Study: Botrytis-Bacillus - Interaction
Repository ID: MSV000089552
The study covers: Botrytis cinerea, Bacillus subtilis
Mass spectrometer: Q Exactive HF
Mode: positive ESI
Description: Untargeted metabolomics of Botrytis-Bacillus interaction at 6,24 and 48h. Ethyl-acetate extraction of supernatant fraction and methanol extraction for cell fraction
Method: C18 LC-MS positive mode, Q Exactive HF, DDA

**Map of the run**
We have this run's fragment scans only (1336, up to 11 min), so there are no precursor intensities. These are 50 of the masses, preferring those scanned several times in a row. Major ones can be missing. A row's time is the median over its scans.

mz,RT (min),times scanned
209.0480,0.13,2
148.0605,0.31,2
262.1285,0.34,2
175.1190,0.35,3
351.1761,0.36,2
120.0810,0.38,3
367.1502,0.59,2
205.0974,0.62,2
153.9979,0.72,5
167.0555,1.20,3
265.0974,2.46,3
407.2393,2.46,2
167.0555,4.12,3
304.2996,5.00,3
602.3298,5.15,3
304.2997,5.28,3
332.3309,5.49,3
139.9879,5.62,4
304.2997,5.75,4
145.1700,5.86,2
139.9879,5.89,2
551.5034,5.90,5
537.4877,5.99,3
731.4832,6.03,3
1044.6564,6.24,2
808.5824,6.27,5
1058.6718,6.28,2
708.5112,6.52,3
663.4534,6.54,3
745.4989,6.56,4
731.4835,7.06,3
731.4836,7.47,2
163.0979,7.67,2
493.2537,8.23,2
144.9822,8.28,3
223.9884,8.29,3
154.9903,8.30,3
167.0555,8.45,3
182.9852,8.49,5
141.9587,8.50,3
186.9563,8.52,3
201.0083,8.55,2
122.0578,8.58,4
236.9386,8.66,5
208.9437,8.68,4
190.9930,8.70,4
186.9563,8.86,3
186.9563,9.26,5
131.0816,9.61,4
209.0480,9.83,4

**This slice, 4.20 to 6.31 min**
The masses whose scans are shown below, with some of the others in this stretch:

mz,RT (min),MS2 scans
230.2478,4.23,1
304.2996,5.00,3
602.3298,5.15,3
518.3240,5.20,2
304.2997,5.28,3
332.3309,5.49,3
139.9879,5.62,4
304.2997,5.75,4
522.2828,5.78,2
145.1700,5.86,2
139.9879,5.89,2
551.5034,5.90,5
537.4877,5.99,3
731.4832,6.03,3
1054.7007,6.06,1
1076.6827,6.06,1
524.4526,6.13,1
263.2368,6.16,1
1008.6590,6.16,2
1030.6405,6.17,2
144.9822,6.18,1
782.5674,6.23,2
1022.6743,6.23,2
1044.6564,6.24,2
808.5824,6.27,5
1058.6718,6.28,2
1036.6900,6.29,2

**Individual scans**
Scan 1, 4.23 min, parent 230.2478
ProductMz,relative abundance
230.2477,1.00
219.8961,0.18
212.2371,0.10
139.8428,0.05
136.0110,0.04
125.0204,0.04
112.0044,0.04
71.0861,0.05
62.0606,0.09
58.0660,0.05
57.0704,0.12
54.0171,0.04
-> Ion formula C14H32NO+; adduct and structure open. (p = 0.97).
Annotated peaks: 230.2477 precursor; 212.2371 C14H30N+ (loss of H2O); 71.0861 C5H11+; 62.0606 C2H8NO+; 58.0660 C3H8N+; 57.0704 C4H9+

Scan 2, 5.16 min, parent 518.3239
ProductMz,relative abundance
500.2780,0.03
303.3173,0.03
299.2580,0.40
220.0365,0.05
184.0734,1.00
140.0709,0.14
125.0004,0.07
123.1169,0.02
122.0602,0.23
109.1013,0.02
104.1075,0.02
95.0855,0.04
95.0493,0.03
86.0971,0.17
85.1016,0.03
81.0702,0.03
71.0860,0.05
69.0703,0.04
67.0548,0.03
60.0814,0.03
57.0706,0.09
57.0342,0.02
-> [M+H]+ of LPC 18:3, C26H48NO7P (rule-based lipid annotation). Double-bond position and branching are not determined.
Annotated peaks: 299.2580 C18H35O3+; 184.0734 C5H15NO4P+; 140.0709 C7H10NO2+; 125.0004 C2H6O4P+; 122.0602 C7H8NO+; 95.0855 C7H11+; 86.0971 C5H12N+; 71.0860 C5H11+; 69.0703 C5H9+; 57.0706 C4H9+

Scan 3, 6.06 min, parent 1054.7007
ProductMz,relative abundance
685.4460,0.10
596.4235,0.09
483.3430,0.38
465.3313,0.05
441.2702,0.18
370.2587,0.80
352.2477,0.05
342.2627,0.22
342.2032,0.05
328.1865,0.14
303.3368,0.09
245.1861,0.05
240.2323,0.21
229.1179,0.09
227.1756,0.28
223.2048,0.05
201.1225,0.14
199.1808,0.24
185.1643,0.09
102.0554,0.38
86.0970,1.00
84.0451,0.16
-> Tentatively CCC(C)CCCCCCCCC(O)CC(=O)NC(CCC(=O)O)C(=O)NC(CC(C)C)C(=O)NC(CC(C)C)C(=O)NC(C(=O)NC(CC(=O)O)C(=O)NC(CC(C)C)C(=O)NC(CC(C)C)C(=O)O)C(C)C or a related isomer (C53H95N7O14, [M+H]+). (p = 0.52). Likely class: Carboxylic acids and derivatives.
Chance of each structure for C53H95N7O14 [M+H]+: CCC(C)CCCCCCCCC(O)CC(=O)NC(CCC(=O)O)C(=O)NC(CC(C)C)C(=O)NC(CC(C)C)C(=O)NC(C(=O)NC(CC(=O)O)C(=O)NC(CC(C)C)C(=O)NC(CC(C)C)C(=O)O)C(C)C 19%; CC(C)CCCCCCCCCC(O)CC(=O)NC(CCC(=O)O)C(=O)NC(CC(C)C)C(=O)NC(CC(C)C)C(=O)NC(C(=O)NC(CC(=O)O)C(=O)NC(CC(C)C)C(=O)NC(CC(C)C)C(=O)O)C(C)C 12%; Gageostatin B, CCC(C)CC(C)CCCCCC(O)CC(=O)NC(CCC(=O)O)C(=O)NC(CC(C)C)C(=O)NC(CC(C)C)C(=O)NC(C(=O)NC(CC(=O)O)C(=O)NC(CC(C)C)C(=O)NC(CC(C)C)C(=O)O)C(C)C 5%; none of these 64%
Annotated peaks: 685.4460 C39H61N2O8+; 596.4235 C27H58N5O9+; 441.2702 C20H41O10+; 342.2627 C15H32N7O2+; 342.2032 C16H28N3O5+; 245.1861 C12H25N2O3+; 240.2323 C15H30NO+; 227.1756 C12H23N2O2+; 199.1808 C11H23N2O+; 102.0554 C4H8NO2+; 86.0970 C5H12N+; 84.0451 C4H6NO+

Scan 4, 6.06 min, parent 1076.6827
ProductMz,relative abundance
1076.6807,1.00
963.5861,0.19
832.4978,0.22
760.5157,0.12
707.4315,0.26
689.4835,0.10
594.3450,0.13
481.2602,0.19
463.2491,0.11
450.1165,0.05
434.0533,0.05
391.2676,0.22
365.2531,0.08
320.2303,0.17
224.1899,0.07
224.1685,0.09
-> Elutes with scan 3, and the two masses fit one molecule, C53H95N7O14, as [M+H]+ there and [M+Na]+ here. The ion is then C53H95N7NaO14+.
Chance of each structure for C53H95N7O14 [M+Na]+: CC(C)CCCCCCCCCC(O)CC(=O)NC(CCC(=O)O)C(=O)NC(CC(C)C)C(=O)NC(CC(C)C)C(=O)NC(C(=O)NC(CC(=O)O)C(=O)NC(CC(C)C)C(=O)NC(CC(C)C)C(=O)O)C(C)C 14%; CCC(C)CCCCCCCCC(O)CC(=O)NC(CCC(=O)O)C(=O)NC(CC(C)C)C(=O)NC(CC(C)C)C(=O)NC(C(=O)NC(CC(=O)O)C(=O)NC(CC(C)C)C(=O)NC(CC(C)C)C(=O)O)C(C)C 13%; Gageostatin B, CCC(C)CC(C)CCCCCC(O)CC(=O)NC(CCC(=O)O)C(=O)NC(CC(C)C)C(=O)NC(CC(C)C)C(=O)NC(C(=O)NC(CC(=O)O)C(=O)NC(CC(C)C)C(=O)NC(CC(C)C)C(=O)O)C(C)C 3%; none of these 70%
Annotated peaks: 1076.6807 precursor; 963.5861 C46H82N7NaO13+•; 391.2676 C16H35N6O5+; 365.2531 C17H34N4NaO3+; 320.2303 C13H30N5O4+

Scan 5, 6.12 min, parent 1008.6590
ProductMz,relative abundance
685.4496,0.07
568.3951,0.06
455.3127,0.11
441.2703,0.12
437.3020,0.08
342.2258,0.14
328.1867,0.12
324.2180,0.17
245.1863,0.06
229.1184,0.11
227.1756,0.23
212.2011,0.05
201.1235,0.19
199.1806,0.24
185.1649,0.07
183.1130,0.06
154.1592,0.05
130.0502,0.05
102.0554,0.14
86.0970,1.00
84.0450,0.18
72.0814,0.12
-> Ion C51H90N7O13+, likely [M+H]+ of C51H89N7O13; structure open. (p = 0.99). Likely class: Peptidomimetics.
Annotated peaks: 441.2703 C20H41O10+; 437.3020 C24H41N2O5+; 342.2258 C14H28N7O3+; 328.1867 C15H26N3O5+; 324.2180 C18H30NO4+; 245.1863 C12H25N2O3+; 229.1184 C10H17N2O4+; 227.1756 C12H23N2O2+; 212.2011 C13H26NO+; 201.1235 C9H17N2O3+; 199.1806 C11H23N2O+; 185.1649 C10H21N2O+; 183.1130 C9H15N2O2+; 154.1592 C10H20N+; 130.0502 C5H8NO3+; 102.0554 C4H8NO2+; 86.0970 C5H12N+; 84.0450 C4H6NO+; 72.0814 C4H10N+

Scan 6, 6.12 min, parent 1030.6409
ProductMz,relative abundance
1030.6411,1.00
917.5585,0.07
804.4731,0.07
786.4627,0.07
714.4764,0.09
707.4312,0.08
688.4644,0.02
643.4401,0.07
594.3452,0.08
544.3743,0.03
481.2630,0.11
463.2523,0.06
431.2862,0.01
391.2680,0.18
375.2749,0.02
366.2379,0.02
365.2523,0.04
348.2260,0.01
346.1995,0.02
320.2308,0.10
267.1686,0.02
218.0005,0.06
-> Comes out with scan 5, and together they fit one molecule, C51H89N7O13, as [M+H]+ there and [M+Na]+ here. The ion is then C51H89N7NaO13+.
Chance of each structure for C51H89N7O13 [M+Na]+: CCC(C)C1NC(=O)C(CC(C)C)NC(=O)C(CC(=O)O)NC(=O)C(C(C)C)NC(=O)C(CC(C)C)NC(=O)C(CC(C)C)NC(=O)C(CCC(=O)O)NC(=O)CC(CCCCCCCC(C)C)OC1=O 10%; Gageostatin C, CCC(C)CC(C)CCCC=CC(=O)NC(CCC(=O)O)C(=O)NC(CC(C)C)C(=O)NC(CC(C)C)C(=O)NC(C(=O)NC(CC(=O)O)C(=O)NC(CC(C)C)C(=O)NC(CC(C)C)C(=O)O)C(C)C 9%; CCC(C)CCCCCCC1CC(=O)NC(CCC(=O)O)C(=O)NC(CC(C)C)C(=O)NC(CC(C)C)C(=O)NC(C(C)C)C(=O)NC(CC(=O)O)C(=O)NC(CC(C)C)C(=O)NC(C(C)CC)C(=O)O1 8%; Surfactin A, CC(C)CCCCCCCC1CC(=O)NC(CCC(=O)O)C(=O)NC(CC(C)C)C(=O)NC(CC(C)C)C(=O)NC(C(C)C)C(=O)NC(CC(=O)O)C(=O)NC(CC(C)C)C(=O)NC(CC(C)C)C(=O)O1 8%; CCC(C)CCCCCCC1CC(=O)NC(CCC(=O)O)C(=O)NC(CC(C)C)C(=O)NC(CC(C)C)C(=O)NC(C(C)C)C(=O)NC(CC(=O)O)C(=O)NC(CC(C)C)C(=O)NC(CC(C)C)C(=O)O1 5%; none of these 60%
Annotated peaks: 1030.6411 precursor; 917.5585 C45H78N6NaO12+; 267.1686 C12H24N2NaO3+

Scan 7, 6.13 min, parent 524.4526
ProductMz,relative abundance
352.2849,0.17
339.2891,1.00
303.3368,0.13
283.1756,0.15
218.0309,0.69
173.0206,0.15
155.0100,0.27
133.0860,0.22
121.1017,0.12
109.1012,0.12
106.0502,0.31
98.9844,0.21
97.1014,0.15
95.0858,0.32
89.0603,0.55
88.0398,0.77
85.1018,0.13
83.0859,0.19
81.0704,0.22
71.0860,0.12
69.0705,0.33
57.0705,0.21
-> Ion formula C28H62NO7+; adduct and structure open. A better scan would help confirm this. (p = 0.95).
Annotated peaks: 283.1756 C12H27O7+; 121.1017 C9H13+; 109.1012 C8H13+; 97.1014 C7H13+; 95.0858 C7H11+; 85.1018 C6H13+; 83.0859 C6H11+; 81.0704 C6H9+; 71.0860 C5H11+; 69.0705 C5H9+; 57.0705 C4H9+

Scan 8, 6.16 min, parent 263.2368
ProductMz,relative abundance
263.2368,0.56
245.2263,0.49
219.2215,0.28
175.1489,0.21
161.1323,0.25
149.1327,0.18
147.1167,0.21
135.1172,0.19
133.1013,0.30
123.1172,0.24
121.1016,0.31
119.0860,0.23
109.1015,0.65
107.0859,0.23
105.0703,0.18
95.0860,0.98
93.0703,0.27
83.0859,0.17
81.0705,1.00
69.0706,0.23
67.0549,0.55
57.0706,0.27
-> Ion formula C18H31O+; adduct and structure open. (p = 1.00). Likely class: Fatty Acyls.
Annotated peaks: 263.2368 precursor; 245.2263 C18H29+ (loss of H2O); 175.1489 C13H19+ (loss of C5H12O); 161.1323 C12H17+; 149.1327 C11H17+; 147.1167 C11H15+; 135.1172 C10H15+; 133.1013 C10H13+; 123.1172 C9H15+; 121.1016 C9H13+; 119.0860 C9H11+; 109.1015 C8H13+; 107.0859 C8H11+; 105.0703 C8H9+; 95.0860 C7H11+; 93.0703 C7H9+; 83.0859 C6H11+; 81.0705 C6H9+; 69.0706 C5H9+; 67.0549 C5H7+; 57.0706 C4H9+

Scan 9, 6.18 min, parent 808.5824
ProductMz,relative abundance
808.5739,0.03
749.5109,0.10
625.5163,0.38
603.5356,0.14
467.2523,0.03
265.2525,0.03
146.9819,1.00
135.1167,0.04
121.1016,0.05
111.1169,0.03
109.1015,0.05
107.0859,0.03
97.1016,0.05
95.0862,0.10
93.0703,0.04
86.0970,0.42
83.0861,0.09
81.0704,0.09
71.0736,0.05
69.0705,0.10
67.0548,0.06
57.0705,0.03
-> Ion C44H84NNaO8P+, likely [M+Na]+ of C44H84NO8P; structure open. (p = 0.82). Likely class: Glycerophospholipids.
Annotated peaks: 749.5109 C41H75NaO8P+ (loss of C3H9N); 625.5163 C39H70NaO4+; 146.9819 C2H5NaO4P+; 135.1167 C10H15+; 121.1016 C9H13+; 109.1015 C8H13+; 97.1016 C7H13+; 95.0862 C7H11+; 86.0970 C5H12N+; 83.0861 C6H11+; 81.0704 C6H9+; 69.0705 C5H9+; 67.0548 C5H7+

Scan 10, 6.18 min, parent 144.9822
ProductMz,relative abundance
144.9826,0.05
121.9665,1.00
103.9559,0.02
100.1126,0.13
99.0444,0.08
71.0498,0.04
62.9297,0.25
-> Reads as inorganic or metal-containing ion. (p = 0.80)

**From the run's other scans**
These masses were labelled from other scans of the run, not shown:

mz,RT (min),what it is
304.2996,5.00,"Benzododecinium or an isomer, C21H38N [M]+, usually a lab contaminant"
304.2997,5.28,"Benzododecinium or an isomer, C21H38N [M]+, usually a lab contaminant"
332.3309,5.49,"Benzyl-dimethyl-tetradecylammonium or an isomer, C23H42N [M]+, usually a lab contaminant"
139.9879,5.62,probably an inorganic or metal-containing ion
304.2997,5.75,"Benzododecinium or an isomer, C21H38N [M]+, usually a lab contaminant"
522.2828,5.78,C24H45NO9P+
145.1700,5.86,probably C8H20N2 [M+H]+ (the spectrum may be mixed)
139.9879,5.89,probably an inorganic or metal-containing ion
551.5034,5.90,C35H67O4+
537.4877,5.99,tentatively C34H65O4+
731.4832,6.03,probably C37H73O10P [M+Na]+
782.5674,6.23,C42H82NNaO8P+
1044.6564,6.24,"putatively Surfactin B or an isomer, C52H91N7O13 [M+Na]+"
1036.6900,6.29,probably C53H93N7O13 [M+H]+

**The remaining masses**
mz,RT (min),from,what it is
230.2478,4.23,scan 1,C14H32NO+
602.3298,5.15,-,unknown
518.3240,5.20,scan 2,"LPC 18:3, C26H48NO7P [M+H]+"
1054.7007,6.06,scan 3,"tentatively CCC(C)CCCCCCCCC(O)CC(=O)NC(CCC(=O)O)C(=O)NC(CC(C)C)C(=O)NC(CC(C)C)C(=O)NC(C(=O)NC(CC(=O)O)C(=O)NC(CC(C)C)C(=O)NC(CC(C)C)C(=O)O)C(C)C or an isomer, C53H95N7O14 [M+H]+"
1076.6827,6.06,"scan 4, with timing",probably [M+Na]+ of the molecule that gives 1054.7007 (C53H95N7O14)
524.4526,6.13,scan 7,probably C28H62NO7+
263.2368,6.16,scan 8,C18H31O+
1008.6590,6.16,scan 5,probably C51H89N7O13 [M+H]+
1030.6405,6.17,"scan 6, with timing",probably [M+Na]+ of the molecule that gives 1008.6590 (C51H89N7O13)
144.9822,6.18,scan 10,probably an inorganic or metal-containing ion
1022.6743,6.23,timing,probably [M+H]+ of the molecule that gives 1044.6564 (putatively Surfactin B or an isomer)
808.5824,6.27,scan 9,probably C44H84NO8P [M+Na]+
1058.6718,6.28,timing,probably [M+Na]+ of the molecule that gives 1036.6900 (C53H93N7O13)

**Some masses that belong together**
- At 6.06 min, 2 masses probably come from one molecule, tentatively CCC(C)CCCCCCCCC(O)CC(=O)NC(CCC(=O)O)C(=O)NC(CC(C)C)C(=O)NC(CC(C)C)C(=O)NC(C(=O)NC(CC(=O)O)C(=O)NC(CC(C)C)C(=O)NC(CC(C)C)C(=O)O)C(C)C or an isomer (C53H95N7O14): 1054.7007 [M+H]+ and 1076.6827 [M+Na]+.
- At 6.16 min, 2 masses probably come from one molecule, C51H89N7O13: 1008.6590 [M+H]+ and 1030.6405 [M+Na]+.
- At 6.24 min, 2 masses probably come from one molecule, putatively Surfactin B or an isomer (C52H91N7O13): 1044.6564 [M+Na]+ and 1022.6743 [M+H]+.
- At 6.29 min, 2 masses probably come from one molecule, C53H93N7O13: 1036.6900 [M+H]+ and 1058.6718 [M+Na]+.